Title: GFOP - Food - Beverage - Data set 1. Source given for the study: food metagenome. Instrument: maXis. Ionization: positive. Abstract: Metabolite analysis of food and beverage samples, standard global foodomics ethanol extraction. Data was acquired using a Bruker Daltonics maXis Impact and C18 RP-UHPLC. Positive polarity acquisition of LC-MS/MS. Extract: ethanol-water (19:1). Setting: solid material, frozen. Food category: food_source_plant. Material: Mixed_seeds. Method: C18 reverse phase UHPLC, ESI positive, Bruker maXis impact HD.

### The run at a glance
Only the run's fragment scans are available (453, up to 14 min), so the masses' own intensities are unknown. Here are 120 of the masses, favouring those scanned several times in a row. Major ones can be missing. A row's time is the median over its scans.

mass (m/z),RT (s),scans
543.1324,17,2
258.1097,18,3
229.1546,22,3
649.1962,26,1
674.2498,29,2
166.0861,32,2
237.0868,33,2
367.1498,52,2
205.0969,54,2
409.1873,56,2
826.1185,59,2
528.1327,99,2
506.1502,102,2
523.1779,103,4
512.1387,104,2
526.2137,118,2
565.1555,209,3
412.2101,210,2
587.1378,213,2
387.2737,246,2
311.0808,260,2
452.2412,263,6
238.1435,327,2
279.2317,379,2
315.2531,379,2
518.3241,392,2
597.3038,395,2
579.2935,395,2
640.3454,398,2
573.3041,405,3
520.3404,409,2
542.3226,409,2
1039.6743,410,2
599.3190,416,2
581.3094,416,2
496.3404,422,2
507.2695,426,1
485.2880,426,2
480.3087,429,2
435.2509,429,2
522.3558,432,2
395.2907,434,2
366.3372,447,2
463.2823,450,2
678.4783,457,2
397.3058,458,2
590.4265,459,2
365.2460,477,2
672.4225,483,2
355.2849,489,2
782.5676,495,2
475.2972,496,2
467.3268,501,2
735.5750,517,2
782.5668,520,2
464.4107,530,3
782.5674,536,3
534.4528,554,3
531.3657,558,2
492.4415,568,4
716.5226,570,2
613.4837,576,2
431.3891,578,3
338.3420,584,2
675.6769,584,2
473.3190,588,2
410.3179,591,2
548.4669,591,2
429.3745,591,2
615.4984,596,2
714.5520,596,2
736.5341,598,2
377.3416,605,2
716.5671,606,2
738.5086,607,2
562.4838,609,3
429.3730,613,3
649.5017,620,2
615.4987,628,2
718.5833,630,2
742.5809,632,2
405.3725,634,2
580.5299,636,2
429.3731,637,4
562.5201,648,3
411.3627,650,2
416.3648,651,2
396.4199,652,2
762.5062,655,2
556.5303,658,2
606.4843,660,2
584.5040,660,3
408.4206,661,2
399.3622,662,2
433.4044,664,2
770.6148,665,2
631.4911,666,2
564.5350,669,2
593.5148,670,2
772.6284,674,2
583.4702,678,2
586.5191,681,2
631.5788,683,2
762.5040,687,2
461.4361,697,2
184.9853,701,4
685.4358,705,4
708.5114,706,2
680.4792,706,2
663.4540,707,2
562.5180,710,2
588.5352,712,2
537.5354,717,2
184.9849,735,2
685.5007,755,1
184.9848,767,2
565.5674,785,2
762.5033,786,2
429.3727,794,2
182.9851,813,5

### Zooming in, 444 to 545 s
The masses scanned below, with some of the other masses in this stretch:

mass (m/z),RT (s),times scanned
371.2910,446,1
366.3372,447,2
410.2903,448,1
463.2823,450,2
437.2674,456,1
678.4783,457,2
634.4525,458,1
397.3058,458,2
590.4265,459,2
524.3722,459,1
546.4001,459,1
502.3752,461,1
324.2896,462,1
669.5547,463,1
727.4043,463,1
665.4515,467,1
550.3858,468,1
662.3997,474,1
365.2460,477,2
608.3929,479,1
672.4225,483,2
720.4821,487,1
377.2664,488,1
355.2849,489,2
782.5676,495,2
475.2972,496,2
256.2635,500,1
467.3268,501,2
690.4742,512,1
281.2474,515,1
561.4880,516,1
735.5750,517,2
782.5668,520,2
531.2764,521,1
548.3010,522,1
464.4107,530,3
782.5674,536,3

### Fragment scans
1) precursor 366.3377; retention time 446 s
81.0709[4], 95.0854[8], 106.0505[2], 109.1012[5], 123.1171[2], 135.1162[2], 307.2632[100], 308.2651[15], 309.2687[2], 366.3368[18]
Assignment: Likely formula C23H44NO2 ([M]+, ion C23H44NO2+).
Annotated peaks:
  366.3368: precursor
  307.2632: C20H35O2+ (loss of C3H9N)
  109.1012: C8H13+
  95.0854: C7H11+

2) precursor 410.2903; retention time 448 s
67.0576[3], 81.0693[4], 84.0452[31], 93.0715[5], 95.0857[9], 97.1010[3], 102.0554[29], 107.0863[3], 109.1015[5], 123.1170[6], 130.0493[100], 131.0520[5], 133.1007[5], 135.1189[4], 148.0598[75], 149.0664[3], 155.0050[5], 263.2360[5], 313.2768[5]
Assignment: Likely formula C23H39NO5 ([M+H]+, ion C23H40NO5+). Class: Carboxylic acids and derivatives.
Annotated peaks:
  263.2360: C18H31O+
  148.0598: C5H10NO4+
  133.1007: C10H13+
  130.0493: C5H8NO3+
  123.1170: C9H15+
  109.1015: C8H13+
  102.0554: C4H8NO2+
  95.0857: C7H11+
  84.0452: C4H6NO+
  81.0693: C6H9+

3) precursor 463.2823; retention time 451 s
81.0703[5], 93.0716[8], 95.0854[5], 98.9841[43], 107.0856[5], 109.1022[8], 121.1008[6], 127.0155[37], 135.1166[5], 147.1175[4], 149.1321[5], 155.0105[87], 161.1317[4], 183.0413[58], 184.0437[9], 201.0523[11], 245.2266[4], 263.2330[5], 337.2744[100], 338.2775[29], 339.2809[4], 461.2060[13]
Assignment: [M+H]+ of C23H43O7P; a weak lead is CCCCCC=CCC=CCCCCCCCC(=O)OCC(O)COP(=O)(O)OCC or something close to it. Class: Glycerophospholipids.
Annotated peaks:
  337.2744: C21H37O3+
  201.0523: C5H14O6P+
  183.0413: C5H12O5P+
  155.0105: C3H8O5P+
  149.1321: C11H17+
  147.1175: C11H15+
  135.1166: C10H15+
  127.0155: C2H8O4P+
  121.1008: C9H13+
  107.0856: C8H11+
  98.9841: H4O4P+
  95.0854: C7H11+
  81.0703: C6H9+
Ranked candidates for C23H43O7P [M+H]+:
  CCCCCC=CCC=CCCCCCCCC(=O)OCC(O)COP(=O)(O)OCC: 0.41
  CCCCCC=CCC=CCCCCCCCC(=O)OC(CO)COP(=O)(O)OCC (in silico): 0.05
  other: 0.54

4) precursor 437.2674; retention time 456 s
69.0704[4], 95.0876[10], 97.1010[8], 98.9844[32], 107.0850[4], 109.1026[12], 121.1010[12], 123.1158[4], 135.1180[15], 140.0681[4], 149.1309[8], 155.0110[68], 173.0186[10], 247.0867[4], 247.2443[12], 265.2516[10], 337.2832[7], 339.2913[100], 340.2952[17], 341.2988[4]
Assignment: Tentative composition C21H42O7P+. This scan alone may not settle the call.

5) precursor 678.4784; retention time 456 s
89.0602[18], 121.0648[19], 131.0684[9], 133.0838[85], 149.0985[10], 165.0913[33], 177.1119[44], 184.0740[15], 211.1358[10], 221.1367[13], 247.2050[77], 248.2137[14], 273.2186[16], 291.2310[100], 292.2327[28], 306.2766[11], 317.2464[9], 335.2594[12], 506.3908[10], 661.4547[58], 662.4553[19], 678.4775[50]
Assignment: [M+NH4]+ of C35H64O11; a weak lead is CCCCCCCCCc1ccc(OCCOCCOCCOCCOCCOCCOCCOCCOCCOCCO)cc1 or something close to it.
Annotated peaks:
  678.4775: precursor
  661.4547: C35H65O11+ (loss of NH3)
  335.2594: C21H35O3+
  317.2464: C21H33O2+
  291.2310: C19H31O2+
  248.2137: C17H28O+•
  247.2050: C17H27O+
  211.1358: C15H17N+•
  177.1119: C8H17O4+
  165.0913: C10H13O2+
  121.0648: C8H9O+
  89.0602: C4H9O2+
Ranked candidates for C35H64O11 [M+NH4]+:
  CCCCCCCCCc1ccc(OCCOCCOCCOCCOCCOCCOCCOCCOCCOCCO)cc1: 0.27
  CCCCCCC(C)(C)c1ccc(OCCOCCOCCOCCOCCOCCOCCOCCOCCOCCO)cc1: 0.16
  CC(C)CC(C)CC(C)c1ccc(OCCOCCOCCOCCOCCOCCOCCOCCOCCOCCO)cc1: 0.04
  other: 0.53

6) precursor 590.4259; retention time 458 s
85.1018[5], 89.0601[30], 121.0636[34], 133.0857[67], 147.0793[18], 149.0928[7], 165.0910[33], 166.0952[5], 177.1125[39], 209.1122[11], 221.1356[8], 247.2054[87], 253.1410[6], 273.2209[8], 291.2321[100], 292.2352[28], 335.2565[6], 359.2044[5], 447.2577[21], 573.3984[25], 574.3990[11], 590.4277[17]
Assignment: [M+NH4]+ of C31H56O9; a weak lead is CCCCCCCCCc1ccc(OCCOCCOCCOCCOCCOCCOCCOCCO)cc1 or something close to it. Class: Benzene and substituted derivatives.
Annotated peaks:
  590.4277: precursor
  573.3984: C31H57O9+ (loss of NH3)
  447.2577: C22H39O9+
  359.2044: C18H31O7+
  291.2321: C19H31O2+
  273.2209: C19H29O+
  247.2054: C17H27O+
  165.0910: C10H13O2+
  85.1018: C6H13+
Ranked candidates for C31H56O9 [M+NH4]+:
  CCCCCCC(C)(C)c1ccc(OCCOCCOCCOCCOCCOCCOCCOCCO)cc1: 0.19
  CCCCCCCCCc1ccc(OCCOCCOCCOCCOCCOCCOCCOCCO)cc1: 0.19
  other: 0.62

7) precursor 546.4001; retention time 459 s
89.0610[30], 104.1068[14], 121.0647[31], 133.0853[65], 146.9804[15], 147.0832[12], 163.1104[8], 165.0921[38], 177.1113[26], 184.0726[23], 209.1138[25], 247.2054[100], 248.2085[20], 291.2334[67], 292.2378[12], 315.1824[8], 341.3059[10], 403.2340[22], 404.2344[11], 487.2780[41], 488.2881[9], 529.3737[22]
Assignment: [M+NH4]+ of C29H52O8; a weak lead is CCCCCCCCCc1ccc(OCCOCCOCCOCCOCCOCCOCCO)cc1 or something close to it.
Annotated peaks:
  529.3737: C29H53O8+ (loss of NH3)
  403.2340: C20H35O8+
  341.3059: C21H41O3+
  247.2054: C17H27O+
  121.0647: C8H9O+
Ranked candidates for C29H52O8 [M+NH4]+:
  CCCCCCCCCc1ccc(OCCOCCOCCOCCOCCOCCOCCO)cc1: 0.24
  CCCCCCC(C)(C)c1ccc(OCCOCCOCCOCCOCCOCCOCCO)cc1: 0.21
  CCCCCCCCCc1ccccc1OCCOCCOCCOCCOCCOCCOCCO: 0.04
  other: 0.51

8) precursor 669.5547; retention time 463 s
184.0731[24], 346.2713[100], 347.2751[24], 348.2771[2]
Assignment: Tentative composition C40H74N2NaO4+.
Annotated peaks:
  346.2713: C20H37NNaO2+

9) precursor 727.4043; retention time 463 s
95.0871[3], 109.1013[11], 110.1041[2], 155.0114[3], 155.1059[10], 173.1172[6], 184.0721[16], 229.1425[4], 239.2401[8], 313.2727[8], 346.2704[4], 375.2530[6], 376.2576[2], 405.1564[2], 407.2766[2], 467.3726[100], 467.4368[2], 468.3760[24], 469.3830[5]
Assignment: Likely the lipid PI 25:1;O (C34H63O14P, [M+H]+).
Annotated peaks:
  467.3726: C28H51O5+
  375.2530: C23H35O4+
  313.2727: C19H37O3+
  229.1425: C12H21O4+
  173.1172: C9H17O3+
  155.1059: C9H15O2+
  109.1013: C8H13+

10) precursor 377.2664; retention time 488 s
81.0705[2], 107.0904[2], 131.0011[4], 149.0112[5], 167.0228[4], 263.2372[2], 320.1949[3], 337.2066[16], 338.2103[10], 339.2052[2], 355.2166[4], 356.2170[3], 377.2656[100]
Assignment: Composition C21H38NaO4+; not identified further. This ion alone may not settle the call.

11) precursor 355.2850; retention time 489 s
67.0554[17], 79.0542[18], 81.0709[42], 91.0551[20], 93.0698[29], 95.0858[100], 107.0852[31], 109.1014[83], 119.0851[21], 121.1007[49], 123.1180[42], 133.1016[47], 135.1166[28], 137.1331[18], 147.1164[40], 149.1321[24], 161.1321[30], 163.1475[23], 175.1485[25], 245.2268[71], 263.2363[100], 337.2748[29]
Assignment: Likely formula C21H38O4 ([M+H]+, ion C21H39O4+).
Annotated peaks:
  337.2748: C21H37O3+ (loss of H2O)
  263.2363: C18H31O+ (loss of C3H8O3)
  245.2268: C18H29+
  175.1485: C13H19+
  163.1475: C12H19+
  161.1321: C12H17+
  149.1321: C11H17+
  147.1164: C11H15+
  137.1331: C10H17+
  135.1166: C10H15+
  133.1016: C10H13+
  121.1007: C9H13+
  119.0851: C9H11+
  109.1014: C8H13+
  107.0852: C8H11+
  95.0858: C7H11+
  93.0698: C7H9+
  91.0551: C7H7+
  79.0542: C6H7+

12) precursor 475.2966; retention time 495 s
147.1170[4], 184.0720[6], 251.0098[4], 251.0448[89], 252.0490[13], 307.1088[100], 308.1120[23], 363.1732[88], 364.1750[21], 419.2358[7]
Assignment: Likely formula C28H43O4P ([M+H]+, ion C28H44O4P+). Class: Organic phosphoric acids and derivatives.
Annotated peaks:
  419.2358: C24H36O4P+ (loss of C4H8)
  363.1732: C20H28O4P+
  307.1088: C16H20O4P+

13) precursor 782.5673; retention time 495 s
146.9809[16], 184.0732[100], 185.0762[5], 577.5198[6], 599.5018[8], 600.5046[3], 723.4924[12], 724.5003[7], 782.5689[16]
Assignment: Composition C42H82NNaO8P+; not identified further. Class: Glycerophospholipids.
Annotated peaks:
  782.5689: precursor
  723.4924: C39H73NaO8P+ (loss of C3H9N)
  577.5198: C37H69O4+
  146.9809: C2H5NaO4P+

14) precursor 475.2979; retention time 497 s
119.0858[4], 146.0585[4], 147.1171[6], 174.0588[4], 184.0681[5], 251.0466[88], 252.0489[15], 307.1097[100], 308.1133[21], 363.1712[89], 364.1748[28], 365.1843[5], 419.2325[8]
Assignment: Likely formula C28H43O4P ([M+H]+, ion C28H44O4P+). Class: Organic phosphoric acids and derivatives.
Annotated peaks:
  419.2325: C24H36O4P+ (loss of C4H8)
  363.1712: C20H28O4P+
  307.1097: C16H20O4P+
  251.0466: C12H12O4P+
  147.1171: C11H15+

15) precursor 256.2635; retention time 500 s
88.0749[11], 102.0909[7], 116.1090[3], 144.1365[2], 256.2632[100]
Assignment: Likely Palmitamide, CCCCCCCCCCCCCCCC(N)=O or a close isomer (C16H33NO, [M+H]+). Class: Fatty Acyls.
Annotated peaks:
  256.2632: precursor
  102.0909: C5H12NO+
  88.0749: C4H10NO+

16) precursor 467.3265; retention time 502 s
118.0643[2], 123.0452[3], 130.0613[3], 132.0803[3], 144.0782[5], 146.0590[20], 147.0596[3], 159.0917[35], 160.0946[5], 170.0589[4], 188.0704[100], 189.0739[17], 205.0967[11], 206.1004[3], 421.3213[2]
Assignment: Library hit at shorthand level: FA 18:2 amide of tryptophan | C29H42N2O3 | [M+H]+. Class: N-acyl amide.
Annotated peaks:
  421.3213: C28H41N2O+ (loss of CH2O2)
  205.0967: C11H13N2O2+
  188.0704: C11H10NO2+
  170.0589: C11H8NO+
  159.0917: C10H11N2+
  146.0590: C9H8NO+
  132.0803: C9H10N+
  118.0643: C8H8N+

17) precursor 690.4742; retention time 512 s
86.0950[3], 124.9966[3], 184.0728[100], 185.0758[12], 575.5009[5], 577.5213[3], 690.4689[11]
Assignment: Tentatively the lipid PC 28:2;O (C36H68NO9P, [M+H]+). This scan alone may not settle the call.
Annotated peaks:
  690.4689: precursor
  184.0728: C5H15NO4P+

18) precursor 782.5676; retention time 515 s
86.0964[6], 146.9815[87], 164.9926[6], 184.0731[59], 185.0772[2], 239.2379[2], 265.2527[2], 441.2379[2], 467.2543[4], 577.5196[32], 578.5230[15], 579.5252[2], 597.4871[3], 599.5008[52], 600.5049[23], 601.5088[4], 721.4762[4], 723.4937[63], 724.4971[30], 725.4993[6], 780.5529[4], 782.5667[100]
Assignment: Likely formula C42H82NO8P ([M+Na]+, ion C42H82NNaO8P+). Class: Glycerophospholipids.
Annotated peaks:
  782.5667: precursor
  723.4937: C39H73NaO8P+ (loss of C3H9N)
  577.5196: C37H69O4+
  467.2543: C23H41NaO6P+
  164.9926: C2H7NaO5P+
  146.9815: C2H5NaO4P+
  86.0964: C5H12N+

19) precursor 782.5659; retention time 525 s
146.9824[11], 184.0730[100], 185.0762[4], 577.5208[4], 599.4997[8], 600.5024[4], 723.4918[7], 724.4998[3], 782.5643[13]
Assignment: [M+Na]+ of PC 34:1, C42H82NO8P; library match, given at the level the spectrum supports. Compound class: phosphatidylcholine.
Annotated peaks:
  782.5643: precursor
  723.4918: C39H73NaO8P+ (loss of C3H9N)
  146.9824: C2H5NaO4P+

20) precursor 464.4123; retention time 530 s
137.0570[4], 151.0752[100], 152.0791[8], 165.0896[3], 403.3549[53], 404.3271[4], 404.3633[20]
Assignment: Tentative composition C29H54NO3+.
Annotated peaks:
  404.3633: C27H48O2+•
  403.3549: C27H47O2+ (loss of C2H7NO)
  151.0752: C9H11O2+

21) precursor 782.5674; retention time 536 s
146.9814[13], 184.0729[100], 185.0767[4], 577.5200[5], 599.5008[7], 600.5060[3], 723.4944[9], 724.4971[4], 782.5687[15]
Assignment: Composition C42H82NNaO8P+; not identified further. Class: Glycerophospholipids.
Annotated peaks:
  782.5687: precursor
  723.4944: C39H73NaO8P+ (loss of C3H9N)
  577.5200: C37H69O4+
  146.9814: C2H5NaO4P+

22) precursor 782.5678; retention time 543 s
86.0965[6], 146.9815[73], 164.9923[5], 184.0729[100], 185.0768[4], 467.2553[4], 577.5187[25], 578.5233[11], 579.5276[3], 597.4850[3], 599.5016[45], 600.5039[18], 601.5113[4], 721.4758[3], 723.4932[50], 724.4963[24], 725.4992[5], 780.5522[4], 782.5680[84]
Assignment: Composition C42H82NNaO8P+; not identified further. Class: Glycerophospholipids.
Annotated peaks:
  782.5680: precursor
  723.4932: C39H73NaO8P+ (loss of C3H9N)
  164.9923: C2H7NaO5P+
  146.9815: C2H5NaO4P+
  86.0965: C5H12N+

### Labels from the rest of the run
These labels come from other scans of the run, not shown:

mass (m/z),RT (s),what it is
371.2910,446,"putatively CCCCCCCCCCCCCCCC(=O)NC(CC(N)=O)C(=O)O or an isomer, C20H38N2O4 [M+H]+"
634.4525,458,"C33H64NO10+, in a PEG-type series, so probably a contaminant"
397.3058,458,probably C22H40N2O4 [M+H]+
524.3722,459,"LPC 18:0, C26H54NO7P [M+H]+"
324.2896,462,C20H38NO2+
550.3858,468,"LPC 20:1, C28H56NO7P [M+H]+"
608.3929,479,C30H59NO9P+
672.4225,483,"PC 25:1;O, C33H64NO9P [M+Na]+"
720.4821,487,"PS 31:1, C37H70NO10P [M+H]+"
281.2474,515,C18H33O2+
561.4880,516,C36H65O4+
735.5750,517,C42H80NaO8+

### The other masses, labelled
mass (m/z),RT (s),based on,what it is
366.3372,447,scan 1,probably C23H44NO2 [M]+
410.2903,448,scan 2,probably C23H39NO5 [M+H]+
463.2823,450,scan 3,"tentatively CCCCCC=CCC=CCCCCCCCC(=O)OCC(O)COP(=O)(O)OCC or an isomer, C23H43O7P [M+H]+"
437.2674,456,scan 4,tentatively C21H42O7P+
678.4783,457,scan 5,"tentatively CCCCCCCCCc1ccc(OCCOCCOCCOCCOCCOCCOCCOCCOCCOCCO)cc1 or an isomer, C35H64O11 [M+NH4]+, usually a lab contaminant"
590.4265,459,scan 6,"tentatively CCCCCCCCCc1ccc(OCCOCCOCCOCCOCCOCCOCCOCCO)cc1 or an isomer, C31H56O9 [M+NH4]+, usually a lab contaminant"
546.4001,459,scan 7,"tentatively CCCCCCCCCc1ccc(OCCOCCOCCOCCOCCOCCOCCO)cc1 or an isomer, C29H52O8 [M+NH4]+, usually a lab contaminant"
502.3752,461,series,"likely a PEG-type polymer or detergent, in a series 44.026 Da apart in neutral mass"
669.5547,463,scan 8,tentatively C40H74N2NaO4+
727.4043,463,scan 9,"likely PI 25:1;O, C34H63O14P [M+H]+"
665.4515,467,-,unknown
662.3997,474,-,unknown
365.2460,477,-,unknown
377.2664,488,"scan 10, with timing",probably [M+Na]+ of the molecule that gives 355.2849 (C21H38O4)
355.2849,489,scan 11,probably C21H38O4 [M+H]+
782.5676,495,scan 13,C42H82NNaO8P+
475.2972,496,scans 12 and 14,probably C28H43O4P [M+H]+
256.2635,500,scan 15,"likely Palmitamide or an isomer, C16H33NO [M+H]+, usually a lab contaminant"
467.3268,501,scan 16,"putatively FA 18:2 amide of tryptophan, C29H42N2O3 [M+H]+"
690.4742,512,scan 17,"tentatively PC 28:2;O, C36H68NO9P [M+H]+"
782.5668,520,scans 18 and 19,"putatively PC 34:1, C42H82NO8P [M+Na]+"
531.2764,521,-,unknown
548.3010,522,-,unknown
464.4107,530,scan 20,tentatively C29H54NO3+
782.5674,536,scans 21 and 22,C42H82NNaO8P+

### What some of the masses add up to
- At 489 s, 2 masses probably come from one molecule, C21H38O4: 355.2849 [M+H]+ and 377.2664 [M+Na]+.